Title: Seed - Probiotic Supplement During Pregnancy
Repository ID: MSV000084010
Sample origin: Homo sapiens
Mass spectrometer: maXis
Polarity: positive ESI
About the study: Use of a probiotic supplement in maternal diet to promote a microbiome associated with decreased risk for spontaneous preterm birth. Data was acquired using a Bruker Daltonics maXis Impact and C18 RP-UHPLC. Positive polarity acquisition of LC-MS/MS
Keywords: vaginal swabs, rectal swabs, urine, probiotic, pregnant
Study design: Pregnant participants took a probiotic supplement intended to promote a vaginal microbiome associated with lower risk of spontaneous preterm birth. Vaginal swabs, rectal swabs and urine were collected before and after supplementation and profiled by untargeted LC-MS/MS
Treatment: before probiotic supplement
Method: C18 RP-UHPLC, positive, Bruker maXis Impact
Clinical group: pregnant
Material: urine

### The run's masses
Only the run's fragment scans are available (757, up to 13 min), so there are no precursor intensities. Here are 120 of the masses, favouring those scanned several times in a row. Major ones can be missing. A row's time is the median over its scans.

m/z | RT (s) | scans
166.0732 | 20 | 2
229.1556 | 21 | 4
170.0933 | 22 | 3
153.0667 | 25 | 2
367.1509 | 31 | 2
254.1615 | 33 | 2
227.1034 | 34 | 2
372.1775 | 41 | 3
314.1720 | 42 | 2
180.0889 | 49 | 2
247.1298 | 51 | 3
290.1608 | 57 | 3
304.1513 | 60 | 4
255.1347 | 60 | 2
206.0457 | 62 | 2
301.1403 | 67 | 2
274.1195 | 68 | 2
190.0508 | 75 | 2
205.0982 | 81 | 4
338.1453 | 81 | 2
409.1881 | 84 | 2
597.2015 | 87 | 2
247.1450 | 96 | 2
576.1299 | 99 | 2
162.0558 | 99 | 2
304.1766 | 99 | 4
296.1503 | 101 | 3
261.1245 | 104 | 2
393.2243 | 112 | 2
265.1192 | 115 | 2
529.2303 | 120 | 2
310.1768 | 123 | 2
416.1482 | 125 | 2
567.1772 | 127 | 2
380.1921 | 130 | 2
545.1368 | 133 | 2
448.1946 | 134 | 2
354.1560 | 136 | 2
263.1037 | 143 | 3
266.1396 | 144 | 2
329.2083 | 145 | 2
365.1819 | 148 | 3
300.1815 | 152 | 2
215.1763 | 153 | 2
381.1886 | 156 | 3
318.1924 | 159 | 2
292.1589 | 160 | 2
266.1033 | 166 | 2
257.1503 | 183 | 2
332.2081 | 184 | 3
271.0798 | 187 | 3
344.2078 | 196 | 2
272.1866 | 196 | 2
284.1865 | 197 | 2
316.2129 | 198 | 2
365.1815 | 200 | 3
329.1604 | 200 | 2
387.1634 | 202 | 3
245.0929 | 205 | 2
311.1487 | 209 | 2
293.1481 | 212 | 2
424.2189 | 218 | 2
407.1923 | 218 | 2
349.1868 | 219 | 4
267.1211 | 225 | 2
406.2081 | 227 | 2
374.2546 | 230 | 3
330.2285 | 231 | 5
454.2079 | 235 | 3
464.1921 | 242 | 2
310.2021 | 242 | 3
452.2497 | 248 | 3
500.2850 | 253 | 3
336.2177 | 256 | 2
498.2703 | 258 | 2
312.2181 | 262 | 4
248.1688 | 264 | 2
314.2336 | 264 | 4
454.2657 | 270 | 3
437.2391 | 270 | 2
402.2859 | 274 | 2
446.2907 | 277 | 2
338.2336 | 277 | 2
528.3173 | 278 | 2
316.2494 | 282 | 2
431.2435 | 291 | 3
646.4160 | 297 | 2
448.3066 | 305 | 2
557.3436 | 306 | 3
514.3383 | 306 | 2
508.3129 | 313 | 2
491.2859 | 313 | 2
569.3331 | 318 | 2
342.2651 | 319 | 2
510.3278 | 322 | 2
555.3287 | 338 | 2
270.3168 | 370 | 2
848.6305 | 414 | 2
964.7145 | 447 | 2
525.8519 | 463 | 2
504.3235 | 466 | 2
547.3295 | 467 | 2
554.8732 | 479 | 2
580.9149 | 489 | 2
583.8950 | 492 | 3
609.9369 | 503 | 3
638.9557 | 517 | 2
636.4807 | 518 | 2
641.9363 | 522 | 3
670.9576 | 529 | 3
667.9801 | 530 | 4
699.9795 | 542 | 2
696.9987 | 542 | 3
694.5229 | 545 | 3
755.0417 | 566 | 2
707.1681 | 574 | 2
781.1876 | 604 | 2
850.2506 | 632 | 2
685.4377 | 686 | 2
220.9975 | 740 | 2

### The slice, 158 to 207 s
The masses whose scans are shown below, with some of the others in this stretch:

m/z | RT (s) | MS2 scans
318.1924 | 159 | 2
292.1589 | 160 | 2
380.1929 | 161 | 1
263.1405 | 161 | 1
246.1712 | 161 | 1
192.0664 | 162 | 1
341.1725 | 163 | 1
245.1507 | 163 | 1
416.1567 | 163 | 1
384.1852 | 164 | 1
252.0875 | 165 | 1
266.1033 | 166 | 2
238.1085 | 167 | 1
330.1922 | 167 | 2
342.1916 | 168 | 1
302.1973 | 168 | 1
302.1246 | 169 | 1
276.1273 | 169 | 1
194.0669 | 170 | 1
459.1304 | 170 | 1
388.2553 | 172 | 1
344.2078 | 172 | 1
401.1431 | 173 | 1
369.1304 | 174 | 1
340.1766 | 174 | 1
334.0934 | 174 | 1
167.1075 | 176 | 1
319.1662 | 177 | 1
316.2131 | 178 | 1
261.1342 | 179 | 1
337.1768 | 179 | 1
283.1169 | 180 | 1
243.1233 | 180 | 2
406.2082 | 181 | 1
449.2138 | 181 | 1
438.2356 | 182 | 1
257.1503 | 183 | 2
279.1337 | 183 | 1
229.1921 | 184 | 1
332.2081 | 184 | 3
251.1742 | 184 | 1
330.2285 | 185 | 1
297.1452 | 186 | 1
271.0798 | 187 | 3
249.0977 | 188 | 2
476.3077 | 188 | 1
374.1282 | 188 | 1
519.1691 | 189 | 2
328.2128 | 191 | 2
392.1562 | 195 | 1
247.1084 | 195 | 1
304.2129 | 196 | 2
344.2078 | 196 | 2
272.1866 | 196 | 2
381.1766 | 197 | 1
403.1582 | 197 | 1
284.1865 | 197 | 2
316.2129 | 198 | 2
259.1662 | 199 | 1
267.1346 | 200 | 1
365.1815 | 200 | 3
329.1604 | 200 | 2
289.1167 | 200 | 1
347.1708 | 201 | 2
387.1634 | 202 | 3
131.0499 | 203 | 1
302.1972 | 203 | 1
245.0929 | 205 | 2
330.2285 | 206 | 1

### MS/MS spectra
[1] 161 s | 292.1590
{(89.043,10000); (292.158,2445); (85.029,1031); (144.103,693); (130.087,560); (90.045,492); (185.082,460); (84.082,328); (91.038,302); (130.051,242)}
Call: Best ion formula, uncertain: C13H26NO4S+. (p = 0.78).
Peak assignments: m/z 292.158 C13H26NO4S+ (precursor); m/z 185.082 C9H13O4+; m/z 144.103 C7H14NO2+ loss of C6H12O2S; m/z 130.087 C6H12NO2+ loss of C7H14O2S; m/z 89.043 C4H9S+; m/z 85.029 C4H5O2+

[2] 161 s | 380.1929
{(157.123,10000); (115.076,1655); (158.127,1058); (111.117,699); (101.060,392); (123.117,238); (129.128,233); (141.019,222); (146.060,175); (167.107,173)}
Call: Formula C16H26O9 ([M+NH4]+), rings plus double bonds: 4. No structure assigned.
Peak assignments: m/z 157.123 C9H17O2+; m/z 115.076 C6H11O2+; m/z 111.117 C8H15+

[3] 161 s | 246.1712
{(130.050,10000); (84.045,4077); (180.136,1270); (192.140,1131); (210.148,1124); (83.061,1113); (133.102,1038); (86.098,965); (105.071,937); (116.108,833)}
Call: The ion is C12H24NO4+. (p = 0.97).
Peak assignments: m/z 192.140 C12H18NO+ loss of 3 H2O; m/z 133.102 C10H13+; m/z 130.050 C5H8NO3+ loss of C7H16O; m/z 116.108 C6H14NO+ loss of C6H10O3; m/z 105.071 C8H9+; m/z 84.045 C4H6NO+ loss of C8H18O3

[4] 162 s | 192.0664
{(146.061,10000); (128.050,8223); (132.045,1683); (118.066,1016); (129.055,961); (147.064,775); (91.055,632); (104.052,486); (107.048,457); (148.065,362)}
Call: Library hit: (2-oxo-2,3-dihydro-1H-indol-3-yl)acetic acid; C10H9NO3; [M+H]+; c12ccccc1N=C(O)C2CC(=O)O. Ambiguous: 2-oxo-1,2,3,4-tetrahydroquinoline-4-carboxylic acid (O=C1CC(C(=O)O)c2ccccc2N1) fits too. Class: Indoles and derivatives.
Peak assignments: m/z 146.061 C9H8NO+ loss of CH2O2; m/z 132.045 C8H6NO+ loss of C2H4O2; m/z 128.050 C9H6N+ loss of CH2O2 + H2O; m/z 118.066 C8H8N+ loss of C2H2O3; m/z 91.055 C7H7+ loss of C3H3NO3

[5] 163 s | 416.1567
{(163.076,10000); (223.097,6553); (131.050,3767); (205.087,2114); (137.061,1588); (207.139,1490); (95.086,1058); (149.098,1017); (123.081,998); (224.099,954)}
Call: Ion C18H26NO10+, likely [M+NH4]+ of C18H22O10; structure open. (p = 0.94). Class: Organooxygen compounds.
Candidates for C18H22O10 [M+NH4]+, with the chance of each: COc1cc(CC2CCC(=O)O2)ccc1OC1OC(C(=O)O)C(O)C(O)C1O: 25%; COc1ccc(CC2CCC(=O)O2)cc1OC1OC(C(=O)O)C(O)C(O)C1O: 7%; not listed: 68%
Peak assignments: m/z 223.097 C12H15O4+ loss of C6H11NO6; m/z 207.139 C13H19O2+; m/z 205.087 C12H13O3+; m/z 163.076 C10H11O2+; m/z 149.098 C10H13O+; m/z 137.061 C8H9O2+; m/z 131.050 C9H7O+; m/z 123.081 C8H11O+; m/z 95.086 C7H11+

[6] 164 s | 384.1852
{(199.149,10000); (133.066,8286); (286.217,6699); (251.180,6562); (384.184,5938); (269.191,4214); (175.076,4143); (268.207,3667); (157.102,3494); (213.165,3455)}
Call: Ion C19H30NO5S+, likely [M+H]+ of C19H29NO5S; structure open. (p = 0.85). Class: Steroids and steroid derivatives.
Peak assignments: m/z 384.184 C19H30NO5S+ (precursor); m/z 286.217 C19H28NO+ loss of H2O4S; m/z 213.165 C16H21+ loss of C3H9NO5S; m/z 199.149 C15H19+ loss of C4H11NO5S; m/z 175.076 C11H11O2+; m/z 157.102 C12H13+; m/z 133.066 C9H9O+

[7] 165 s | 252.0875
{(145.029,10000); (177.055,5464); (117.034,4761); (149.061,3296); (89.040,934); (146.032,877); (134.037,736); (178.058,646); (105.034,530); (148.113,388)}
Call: The ion is C12H14NO5+. (p = 0.99).
Peak assignments: m/z 177.055 C10H9O3+ loss of C2H5NO2; m/z 149.061 C9H9O2+ loss of C3H5NO3; m/z 145.029 C9H5O2+ loss of C3H9NO3; m/z 117.034 C8H5O+ loss of C4H9NO4; m/z 105.034 C7H5O+ loss of C5H9NO4

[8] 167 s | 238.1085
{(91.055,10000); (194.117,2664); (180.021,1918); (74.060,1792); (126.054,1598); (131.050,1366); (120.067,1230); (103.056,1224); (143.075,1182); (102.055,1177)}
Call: Ion C12H16NO4+, likely [M+H]+ of C12H15NO4; structure open. (p = 0.88). Class: Carboxylic acids and derivatives.
Peak assignments: m/z 143.075 C10H9N+•; m/z 131.050 C9H7O+ loss of C3H9NO3; m/z 102.055 C4H8NO2+ loss of C8H8O2; m/z 91.055 C7H7+ loss of C5H9NO4; m/z 74.060 C3H8NO+ loss of C9H8O3

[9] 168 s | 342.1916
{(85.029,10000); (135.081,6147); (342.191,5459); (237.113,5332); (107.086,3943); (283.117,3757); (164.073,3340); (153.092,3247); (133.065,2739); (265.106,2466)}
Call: Level 3: CAR 10:3;O2 | C17H27NO6 | [M+H]+.
Peak assignments: m/z 342.191 C17H28NO6+ (precursor); m/z 237.113 C13H17O4+ loss of C4H11NO2; m/z 153.092 C9H13O2+ loss of C8H15NO4; m/z 135.081 C9H11O+; m/z 133.065 C9H9O+; m/z 107.086 C8H11+; m/z 85.029 C4H5O2+

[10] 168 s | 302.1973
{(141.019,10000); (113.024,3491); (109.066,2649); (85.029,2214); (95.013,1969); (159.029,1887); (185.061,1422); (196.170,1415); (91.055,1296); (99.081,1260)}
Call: Best ion formula, uncertain: C15H28NO5+. (p = 0.53).
Peak assignments: m/z 196.170 C12H22NO+ loss of C3H6O4; m/z 159.029 C6H7O5+ loss of C9H21N; m/z 141.019 C6H5O4+; m/z 113.024 C5H5O3+ loss of C10H23NO2; m/z 109.066 C7H9O+ loss of C8H19NO4; m/z 99.081 C6H11O+; m/z 95.013 C5H3O2+; m/z 91.055 C7H7+; m/z 85.029 C4H5O2+

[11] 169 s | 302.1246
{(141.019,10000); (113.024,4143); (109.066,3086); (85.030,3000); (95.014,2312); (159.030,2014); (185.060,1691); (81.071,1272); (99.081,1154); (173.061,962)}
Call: C13H16O7, [M+NH4]+: P-cresol glucuronide or an isomer (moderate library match). Cc1ccc(OC2OC(C(=O)O)C(O)C(O)C2O)cc1. Class: Organooxygen compounds.
Peak assignments: m/z 185.060 C12H9O2+; m/z 173.061 C11H9O2+; m/z 159.030 C6H7O5+ loss of C7H13NO2; m/z 141.019 C6H5O4+ loss of C7H15NO3; m/z 113.024 C5H5O3+ loss of C8H15NO4; m/z 109.066 C7H9O+ loss of C6H11NO6; m/z 95.014 C5H3O2+; m/z 85.030 C4H5O2+

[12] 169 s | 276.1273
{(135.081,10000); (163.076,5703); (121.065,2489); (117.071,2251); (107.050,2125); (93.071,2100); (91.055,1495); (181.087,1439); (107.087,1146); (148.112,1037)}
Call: Best ion formula, uncertain: C12H22NO4S+. (p = 0.66).
Peak assignments: m/z 181.087 C10H13O3+; m/z 163.076 C10H11O2+; m/z 135.081 C9H11O+; m/z 121.065 C8H9O+; m/z 117.071 C9H9+; m/z 107.087 C8H11+ loss of C4H11NO4S; m/z 107.050 C7H7O+; m/z 93.071 C7H9+ loss of C5H13NO4S; m/z 91.055 C7H7+

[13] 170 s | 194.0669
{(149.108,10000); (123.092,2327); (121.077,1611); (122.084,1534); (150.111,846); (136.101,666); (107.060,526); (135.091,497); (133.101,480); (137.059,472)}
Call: By mass alone: 123.092 C7H11N2+. Formula: undetermined. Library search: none.

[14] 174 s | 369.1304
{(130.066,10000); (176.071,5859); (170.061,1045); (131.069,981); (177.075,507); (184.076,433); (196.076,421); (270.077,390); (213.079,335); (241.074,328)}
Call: Ion C16H21N2O8+, likely [M+NH4]+ of C16H17NO8; structure open. (p = 0.97).
Candidates for C16H17NO8 [M+NH4]+, with the chance of each: O=C(O)Cc1cn(C2OC(C(=O)O)C(O)C(O)C2O)c2ccccc12 (in silico): 13%; Indolylacetylglucuronide, O=C(Cc1c[nH]c2ccccc12)OC1OC(C(=O)O)C(O)C(O)C1O: 5%; not listed: 82%
Peak assignments: m/z 196.076 C13H10NO+; m/z 184.076 C12H10NO+ loss of C4H11NO7; m/z 176.071 C10H10NO2+ loss of C6H11NO6; m/z 170.061 C11H8NO+ loss of C5H13NO7; m/z 130.066 C9H8N+

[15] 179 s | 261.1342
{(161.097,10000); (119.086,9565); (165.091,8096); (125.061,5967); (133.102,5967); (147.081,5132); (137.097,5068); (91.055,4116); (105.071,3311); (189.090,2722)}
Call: Ion C12H21O6+, likely [M+H]+ of C12H20O6; structure open. (p = 0.96).
Peak assignments: m/z 165.091 C10H13O2+; m/z 161.097 C11H13O+; m/z 147.081 C10H11O+; m/z 137.097 C9H13O+ loss of C3H8O5; m/z 133.102 C10H13+; m/z 125.061 C7H9O2+ loss of C5H12O4; m/z 119.086 C9H11+; m/z 105.071 C8H9+; m/z 91.055 C7H7+

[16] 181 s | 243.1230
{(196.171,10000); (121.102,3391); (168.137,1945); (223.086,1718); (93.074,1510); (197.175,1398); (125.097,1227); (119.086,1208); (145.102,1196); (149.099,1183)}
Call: The ion is C12H19O5+. A better scan would help confirm this. Some main peaks are unassigned, so the spectrum may be mixed.

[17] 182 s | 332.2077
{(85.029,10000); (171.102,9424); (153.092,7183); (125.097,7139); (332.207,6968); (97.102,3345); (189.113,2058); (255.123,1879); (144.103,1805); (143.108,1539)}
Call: [M+H]+ of CAR 9:1;O2, C16H29NO6 (rule-based lipid annotation). The places of the oxygens and of any double bond are not determined.
Peak assignments: m/z 332.207 C16H30NO6+ (precursor); m/z 255.123 C13H19O5+; m/z 189.113 C9H17O4+ loss of C7H13NO2; m/z 171.102 C9H15O3+ loss of C7H15NO3; m/z 153.092 C9H13O2+ loss of C7H17NO4; m/z 144.103 C7H14NO2+ loss of C9H16O4; m/z 143.108 C8H15O2+ loss of C8H15NO4; m/z 125.097 C8H13O+; m/z 97.102 C7H13+; m/z 85.029 C4H5O2+

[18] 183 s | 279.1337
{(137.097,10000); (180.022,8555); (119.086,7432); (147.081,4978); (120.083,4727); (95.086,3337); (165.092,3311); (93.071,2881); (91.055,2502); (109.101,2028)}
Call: Best ion formula, uncertain: C12H20N2NaO4+. (p = 0.87). Class: Carboxylic acids and derivatives. Another ion of the same compound would help confirm this.
Peak assignments: m/z 165.092 C10H13O2+ loss of C2H7N2NaO2; m/z 147.081 C10H11O+; m/z 137.097 C9H13O+ loss of C3H7N2NaO3; m/z 119.086 C9H11+ loss of C3H9N2NaO4; m/z 109.101 C8H13+ loss of C4H7N2NaO4; m/z 95.086 C7H11+ loss of C5H9N2NaO4; m/z 93.071 C7H9+ loss of C5H11N2NaO4; m/z 91.055 C7H7+ loss of C5H13N2NaO4

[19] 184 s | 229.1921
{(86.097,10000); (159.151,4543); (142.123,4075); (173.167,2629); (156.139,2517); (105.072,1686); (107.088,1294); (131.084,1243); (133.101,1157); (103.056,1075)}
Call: Ion C12H25N2O2+, likely [M+H]+ of C12H24N2O2; structure open. (p = 0.93). Class: Carboxylic acids and derivatives.
Peak assignments: m/z 173.167 C9H21N2O+ loss of C3H4O; m/z 159.151 C8H19N2O+ loss of C4H6O; m/z 156.139 C9H18NO+ loss of C3H7NO; m/z 142.123 C8H16NO+ loss of C4H9NO; m/z 133.101 C10H13+; m/z 103.056 C8H7+; m/z 86.097 C5H12N+ loss of C7H13NO2

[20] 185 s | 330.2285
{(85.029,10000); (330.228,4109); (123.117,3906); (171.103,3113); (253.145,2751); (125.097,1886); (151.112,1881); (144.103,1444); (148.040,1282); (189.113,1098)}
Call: CAR 10:1;O, C17H31NO5, [M+H]+; acylcarnitine by its class-specific fragments. Only the carbons, unsaturation and extra oxygens of the chain are known.
Peak assignments: m/z 330.228 C17H32NO5+ (precursor); m/z 253.145 C14H21O4+; m/z 189.113 C9H17O4+ loss of C8H15NO; m/z 171.103 C9H15O3+ loss of C8H17NO2; m/z 151.112 C10H15O+ loss of C7H17NO4; m/z 148.040 C8H6NO2+; m/z 144.103 C7H14NO2+ loss of C10H18O3; m/z 125.097 C8H13O+; m/z 123.117 C9H15+; m/z 85.029 C4H5O2+

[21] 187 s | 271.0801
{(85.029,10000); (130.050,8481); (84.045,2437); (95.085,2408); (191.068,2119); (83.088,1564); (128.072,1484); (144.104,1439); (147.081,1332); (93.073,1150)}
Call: The ion is C10H16NaO7+. Another ion of the same compound would help confirm this. Some main peaks are unassigned, so the spectrum may be mixed.

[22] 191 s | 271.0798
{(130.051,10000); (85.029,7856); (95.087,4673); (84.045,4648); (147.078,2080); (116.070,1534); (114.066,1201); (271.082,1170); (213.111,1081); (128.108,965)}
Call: The ion is C10H16NaO7+. Another ion of the same compound would help confirm this. Some main peaks are unassigned, so the spectrum may be mixed.

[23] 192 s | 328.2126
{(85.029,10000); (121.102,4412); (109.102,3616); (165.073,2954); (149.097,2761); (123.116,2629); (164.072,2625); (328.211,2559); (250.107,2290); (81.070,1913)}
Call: Level 3: CAR 10:2;O | C17H29NO5 | [M+H]+. Only the carbons, unsaturation and extra oxygens of the chain are known.
Peak assignments: m/z 328.211 C17H30NO5+ (precursor); m/z 164.072 C9H10NO2+; m/z 149.097 C10H13O+ loss of C7H17NO4; m/z 123.116 C9H15+; m/z 121.102 C9H13+; m/z 109.102 C8H13+; m/z 85.029 C4H5O2+; m/z 81.070 C6H9+

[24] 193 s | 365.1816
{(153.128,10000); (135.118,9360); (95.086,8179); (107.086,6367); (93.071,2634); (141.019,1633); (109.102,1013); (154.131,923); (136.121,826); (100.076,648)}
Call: Ion C16H29O9+, likely [M+H]+ of C16H28O9; structure open. (p = 0.90).
Peak assignments: m/z 153.128 C10H17O+; m/z 141.019 C6H5O4+; m/z 135.118 C10H15+; m/z 109.102 C8H13+; m/z 107.086 C8H11+; m/z 95.086 C7H11+; m/z 93.071 C7H9+

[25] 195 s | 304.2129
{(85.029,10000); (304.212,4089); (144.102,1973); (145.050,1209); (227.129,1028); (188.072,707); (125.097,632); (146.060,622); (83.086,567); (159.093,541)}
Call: Fragments are those of a acylcarnitine. Mass fits CAR 8:0;O, C15H29NO5, as [M+H]+. The places of the oxygens and of any double bond are not determined.
Peak assignments: m/z 304.212 C15H30NO5+ (precursor); m/z 227.129 C12H19O4+; m/z 146.060 C9H8NO+; m/z 145.050 C6H9O4+ loss of C9H21NO; m/z 144.102 C7H14NO2+ loss of C8H16O3; m/z 125.097 C8H13O+ loss of C7H17NO4; m/z 85.029 C4H5O2+; m/z 83.086 C6H11+

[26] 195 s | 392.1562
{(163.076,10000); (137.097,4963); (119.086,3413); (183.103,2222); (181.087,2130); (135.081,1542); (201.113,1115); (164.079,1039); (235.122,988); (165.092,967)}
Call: Ion C16H26NO10+, likely [M+NH4]+ of C16H22O10; structure open. (p = 0.97).
Peak assignments: m/z 201.113 C10H17O4+ loss of C6H9NO6; m/z 183.103 C10H15O3+; m/z 181.087 C10H13O3+; m/z 165.092 C10H13O2+; m/z 163.076 C10H11O2+; m/z 137.097 C9H13O+; m/z 135.081 C9H11O+; m/z 119.086 C9H11+

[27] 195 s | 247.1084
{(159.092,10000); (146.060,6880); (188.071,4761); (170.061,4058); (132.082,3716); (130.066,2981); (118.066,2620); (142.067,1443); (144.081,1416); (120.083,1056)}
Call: [M+CH3CN+H]+ of C11H11NO3; best candidate, uncertain: Indolelactic acid, O=C(O)C(O)Cc1c[nH]c2ccccc12. Another ion of the same compound would help confirm this. (p = 0.53).
Peak assignments: m/z 188.071 C11H10NO2+ loss of C2H5NO; m/z 170.061 C11H8NO+ loss of C2H7NO2; m/z 159.092 C10H11N2+ loss of C3H4O3; m/z 146.060 C9H8NO+ loss of C4H7NO2; m/z 144.081 C10H10N+ loss of C3H5NO3; m/z 142.067 C10H8N+ loss of C3H7NO3; m/z 132.082 C9H10N+ loss of C4H5NO3; m/z 130.066 C9H8N+ loss of C4H7NO3; m/z 118.066 C8H8N+ loss of C5H7NO3

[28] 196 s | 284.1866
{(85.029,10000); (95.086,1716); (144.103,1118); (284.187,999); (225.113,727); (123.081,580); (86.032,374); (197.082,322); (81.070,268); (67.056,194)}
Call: Level 3: CAR 8:2 | C15H25NO4 | [M+H]+. The chain is known only by its carbons and double bonds.
Peak assignments: m/z 284.187 C15H26NO4+ (precursor); m/z 225.113 C12H17O4+ loss of C3H9N; m/z 144.103 C7H14NO2+ loss of C8H12O2; m/z 123.081 C8H11O+ loss of C7H15NO3; m/z 95.086 C7H11+ loss of C8H15NO4; m/z 85.029 C4H5O2+ loss of C11H21NO2

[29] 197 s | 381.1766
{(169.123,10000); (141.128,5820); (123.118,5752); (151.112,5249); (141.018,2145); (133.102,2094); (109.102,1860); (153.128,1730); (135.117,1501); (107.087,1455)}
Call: Ion C16H29O10+, likely [M+H]+ of C16H28O10; structure open. (p = 0.94).
Peak assignments: m/z 169.123 C10H17O2+; m/z 153.128 C10H17O+; m/z 151.112 C10H15O+; m/z 141.128 C9H17O+; m/z 141.018 C6H5O4+; m/z 135.117 C10H15+; m/z 133.102 C10H13+; m/z 123.118 C9H15+; m/z 109.102 C8H13+; m/z 107.087 C8H11+

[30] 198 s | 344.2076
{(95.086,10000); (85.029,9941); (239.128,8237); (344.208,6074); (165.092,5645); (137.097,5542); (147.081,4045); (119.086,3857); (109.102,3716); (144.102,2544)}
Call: CAR 10:2;O2, C17H29NO6, [M+H]+; acylcarnitine by its class-specific fragments.
Peak assignments: m/z 344.208 C17H30NO6+ (precursor); m/z 239.128 C13H19O4+ loss of C4H11NO2; m/z 165.092 C10H13O2+ loss of C7H17NO4; m/z 147.081 C10H11O+; m/z 144.102 C7H14NO2+; m/z 137.097 C9H13O+; m/z 119.086 C9H11+; m/z 109.102 C8H13+; m/z 95.086 C7H11+; m/z 85.029 C4H5O2+

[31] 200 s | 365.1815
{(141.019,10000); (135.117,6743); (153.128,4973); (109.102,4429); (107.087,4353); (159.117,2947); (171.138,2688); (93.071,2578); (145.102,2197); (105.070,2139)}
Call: Ion C16H29O9+, likely [M+H]+ of C16H28O9; structure open. (p = 0.84).
Peak assignments: m/z 171.138 C10H19O2+ loss of C6H10O7; m/z 159.117 C12H15+; m/z 153.128 C10H17O+; m/z 145.102 C11H13+; m/z 141.019 C6H5O4+; m/z 135.117 C10H15+; m/z 109.102 C8H13+; m/z 107.087 C8H11+; m/z 105.070 C8H9+; m/z 93.071 C7H9+

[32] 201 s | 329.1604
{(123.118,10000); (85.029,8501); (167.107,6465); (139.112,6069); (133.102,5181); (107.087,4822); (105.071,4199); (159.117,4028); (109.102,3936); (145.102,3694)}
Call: Best ion formula, uncertain: C16H25O7+. (p = 0.70).
Peak assignments: m/z 167.107 C10H15O2+ loss of C6H10O5; m/z 159.117 C12H15+ loss of C4H10O7; m/z 145.102 C11H13+ loss of C5H12O7; m/z 139.112 C9H15O+ loss of C7H10O6; m/z 133.102 C10H13+ loss of C6H12O7; m/z 123.118 C9H15+; m/z 109.102 C8H13+; m/z 107.087 C8H11+; m/z 105.071 C8H9+; m/z 85.029 C4H5O2+

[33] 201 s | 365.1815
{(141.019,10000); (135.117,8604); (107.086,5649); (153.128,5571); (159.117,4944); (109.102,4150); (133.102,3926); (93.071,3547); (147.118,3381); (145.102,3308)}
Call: Ion C16H29O9+, likely [M+H]+ of C16H28O9; structure open. (p = 0.84).
Peak assignments: m/z 159.117 C12H15+; m/z 153.128 C10H17O+; m/z 147.118 C11H15+; m/z 145.102 C11H13+; m/z 141.019 C6H5O4+; m/z 135.117 C10H15+; m/z 133.102 C10H13+; m/z 109.102 C8H13+; m/z 107.086 C8H11+; m/z 93.071 C7H9+

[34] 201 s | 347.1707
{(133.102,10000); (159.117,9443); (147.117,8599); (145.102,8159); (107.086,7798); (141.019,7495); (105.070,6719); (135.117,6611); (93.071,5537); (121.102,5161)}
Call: The ion is C16H27O8+. (p = 0.93).
Peak assignments: m/z 159.117 C12H15+; m/z 147.117 C11H15+; m/z 145.102 C11H13+; m/z 141.019 C6H5O4+; m/z 135.117 C10H15+; m/z 133.102 C10H13+; m/z 121.102 C9H13+; m/z 107.086 C8H11+; m/z 105.070 C8H9+; m/z 93.071 C7H9+

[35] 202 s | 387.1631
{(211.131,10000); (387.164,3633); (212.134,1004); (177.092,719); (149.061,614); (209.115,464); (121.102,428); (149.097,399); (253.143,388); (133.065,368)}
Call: Appears at about the same time as scan 24, and together they fit one molecule, C16H28O9, as [M+H]+ there and [M+Na]+ here. So this ion is probably C16H28NaO9+.
Peak assignments: m/z 387.164 C16H28NaO9+ (precursor); m/z 211.131 C10H20NaO3+ loss of C6H8O6; m/z 209.115 C10H18NaO3+ loss of C6H10O6; m/z 177.092 C11H13O2+; m/z 149.061 C9H9O2+; m/z 121.102 C9H13+

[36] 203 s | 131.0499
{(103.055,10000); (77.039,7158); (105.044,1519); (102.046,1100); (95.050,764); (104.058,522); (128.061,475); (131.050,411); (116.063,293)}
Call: The ion is C9H7O+. (p = 1.00).
Peak assignments: m/z 131.050 C9H7O+ (precursor); m/z 103.055 C8H7+ loss of CO; m/z 102.046 C8H6+•; m/z 77.039 C6H5+ loss of C3H2O

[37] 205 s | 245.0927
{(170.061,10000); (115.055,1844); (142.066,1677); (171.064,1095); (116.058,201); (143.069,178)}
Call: Ion C13H13N2O3+, likely [M+H]+ of C13H12N2O3; structure open. (p = 1.00). Class: Carboxylic acids and derivatives.
Peak assignments: m/z 170.061 C11H8NO+ loss of C2H5NO2; m/z 142.066 C10H8N+ loss of C3H5NO3; m/z 115.055 C9H7+ loss of C4H6N2O3

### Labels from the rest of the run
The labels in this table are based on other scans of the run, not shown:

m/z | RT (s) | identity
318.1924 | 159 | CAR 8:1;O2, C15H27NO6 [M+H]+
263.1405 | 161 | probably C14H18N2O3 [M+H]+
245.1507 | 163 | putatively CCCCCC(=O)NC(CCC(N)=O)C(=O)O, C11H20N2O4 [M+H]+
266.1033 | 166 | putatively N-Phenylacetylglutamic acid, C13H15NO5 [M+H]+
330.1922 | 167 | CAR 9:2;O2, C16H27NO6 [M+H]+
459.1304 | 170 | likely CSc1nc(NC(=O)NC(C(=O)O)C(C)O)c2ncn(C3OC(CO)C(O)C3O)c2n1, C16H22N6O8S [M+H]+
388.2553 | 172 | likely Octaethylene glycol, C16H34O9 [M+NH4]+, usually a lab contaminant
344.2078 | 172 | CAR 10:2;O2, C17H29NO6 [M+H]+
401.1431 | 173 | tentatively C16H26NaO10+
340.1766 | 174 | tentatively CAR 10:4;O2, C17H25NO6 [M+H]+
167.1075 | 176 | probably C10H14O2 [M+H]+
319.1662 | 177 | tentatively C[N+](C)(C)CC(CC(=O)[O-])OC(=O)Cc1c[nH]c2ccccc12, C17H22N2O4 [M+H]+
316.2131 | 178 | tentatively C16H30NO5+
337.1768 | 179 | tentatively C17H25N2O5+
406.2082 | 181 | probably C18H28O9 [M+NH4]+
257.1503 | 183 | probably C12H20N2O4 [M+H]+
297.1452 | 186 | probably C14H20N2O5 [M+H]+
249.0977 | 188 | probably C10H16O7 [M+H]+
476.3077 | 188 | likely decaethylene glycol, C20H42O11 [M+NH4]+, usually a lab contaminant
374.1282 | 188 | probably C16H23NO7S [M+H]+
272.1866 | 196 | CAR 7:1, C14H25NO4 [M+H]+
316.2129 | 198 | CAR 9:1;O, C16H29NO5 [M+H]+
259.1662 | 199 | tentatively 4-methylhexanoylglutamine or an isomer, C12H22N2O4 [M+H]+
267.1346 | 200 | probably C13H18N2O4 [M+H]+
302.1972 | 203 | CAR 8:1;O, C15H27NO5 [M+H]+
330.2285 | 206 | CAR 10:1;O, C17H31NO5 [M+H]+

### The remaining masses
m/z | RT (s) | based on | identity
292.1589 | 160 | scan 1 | tentatively C13H26NO4S+
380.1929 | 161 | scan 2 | probably C16H26O9 [M+NH4]+
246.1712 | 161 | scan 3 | C12H24NO4+
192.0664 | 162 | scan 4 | putatively (2-oxo-2,3-dihydro-1H-indol-3-yl)acetic acid or an isomer, C10H9NO3 [M+H]+
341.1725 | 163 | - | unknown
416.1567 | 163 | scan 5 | probably C18H22O10 [M+NH4]+
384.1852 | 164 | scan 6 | probably C19H29NO5S [M+H]+
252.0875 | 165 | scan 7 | C12H14NO5+
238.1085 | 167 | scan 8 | probably C12H15NO4 [M+H]+
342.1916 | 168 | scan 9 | CAR 10:3;O2, C17H27NO6 [M+H]+
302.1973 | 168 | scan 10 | tentatively C15H28NO5+
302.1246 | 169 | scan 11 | tentatively P-cresol glucuronide or an isomer, C13H16O7 [M+NH4]+
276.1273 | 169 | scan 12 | tentatively C12H22NO4S+
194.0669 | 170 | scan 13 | unknown
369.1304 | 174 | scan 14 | probably C16H17NO8 [M+NH4]+
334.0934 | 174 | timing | probably [M+H-H2O]+ of the molecule that gives 369.1304 (C16H17NO8)
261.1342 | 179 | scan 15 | probably C12H20O6 [M+H]+
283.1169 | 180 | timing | probably [M+Na]+ of the molecule that gives 261.1342 (C12H20O6)
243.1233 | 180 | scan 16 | probably C12H19O5+ (the spectrum may be mixed)
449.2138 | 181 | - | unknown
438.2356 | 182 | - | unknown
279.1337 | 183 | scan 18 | tentatively C12H20N2NaO4+
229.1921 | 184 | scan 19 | probably C12H24N2O2 [M+H]+
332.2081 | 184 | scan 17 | CAR 9:1;O2, C16H29NO6 [M+H]+
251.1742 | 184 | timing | probably [M+Na]+ of the molecule that gives 229.1921 (C12H24N2O2)
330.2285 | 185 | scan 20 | CAR 10:1;O, C17H31NO5 [M+H]+
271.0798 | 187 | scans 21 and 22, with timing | probably [M+Na]+ of the molecule that gives 249.0977 (C10H16O7)
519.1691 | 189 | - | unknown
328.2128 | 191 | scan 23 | CAR 10:2;O, C17H29NO5 [M+H]+
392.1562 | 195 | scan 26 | probably C16H22O10 [M+NH4]+
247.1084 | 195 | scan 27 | tentatively Indolelactic acid, C11H11NO3 [M+CH3CN+H]+
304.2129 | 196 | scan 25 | CAR 8:0;O, C15H29NO5 [M+H]+
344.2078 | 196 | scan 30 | CAR 10:2;O2, C17H29NO6 [M+H]+
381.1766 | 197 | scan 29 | probably C16H28O10 [M+H]+
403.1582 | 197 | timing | probably [M+Na]+ of the molecule that gives 381.1766 (C16H28O10)
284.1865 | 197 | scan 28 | CAR 8:2, C15H25NO4 [M+H]+
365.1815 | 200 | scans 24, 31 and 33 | probably C16H28O9 [M+H]+
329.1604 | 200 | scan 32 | tentatively C16H25O7+
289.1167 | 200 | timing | probably [M+Na]+ of the molecule that gives 267.1346 (C13H18N2O4)
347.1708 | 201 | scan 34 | C16H27O8+
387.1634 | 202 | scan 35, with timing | probably [M+Na]+ of the molecule that gives 365.1815 (C16H28O9)
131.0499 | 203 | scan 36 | C9H7O+
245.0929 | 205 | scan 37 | probably C13H12N2O3 [M+H]+

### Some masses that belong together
- At 174 s, 2 masses probably come from one molecule, C16H17NO8: 369.1304 [M+NH4]+ and 334.0934 [M+H-H2O]+.
- At 179 s, 2 masses probably come from one molecule, C12H20O6: 261.1342 [M+H]+ and 283.1169 [M+Na]+.
- At 184 s, 2 masses probably come from one molecule, C12H24N2O2: 229.1921 [M+H]+ and 251.1742 [M+Na]+.
- At 188 s, 2 masses probably come from one molecule, C10H16O7: 249.0977 [M+H]+ and 271.0798 [M+Na]+.
- At 197 s, 2 masses probably come from one molecule, C16H28O10: 381.1766 [M+H]+ and 403.1582 [M+Na]+.
- At 200 s, 2 masses probably come from one molecule, C13H18N2O4: 267.1346 [M+H]+ and 289.1167 [M+Na]+.
- At 200 s, 2 masses probably come from one molecule, C16H28O9: 365.1815 [M+H]+ and 387.1634 [M+Na]+.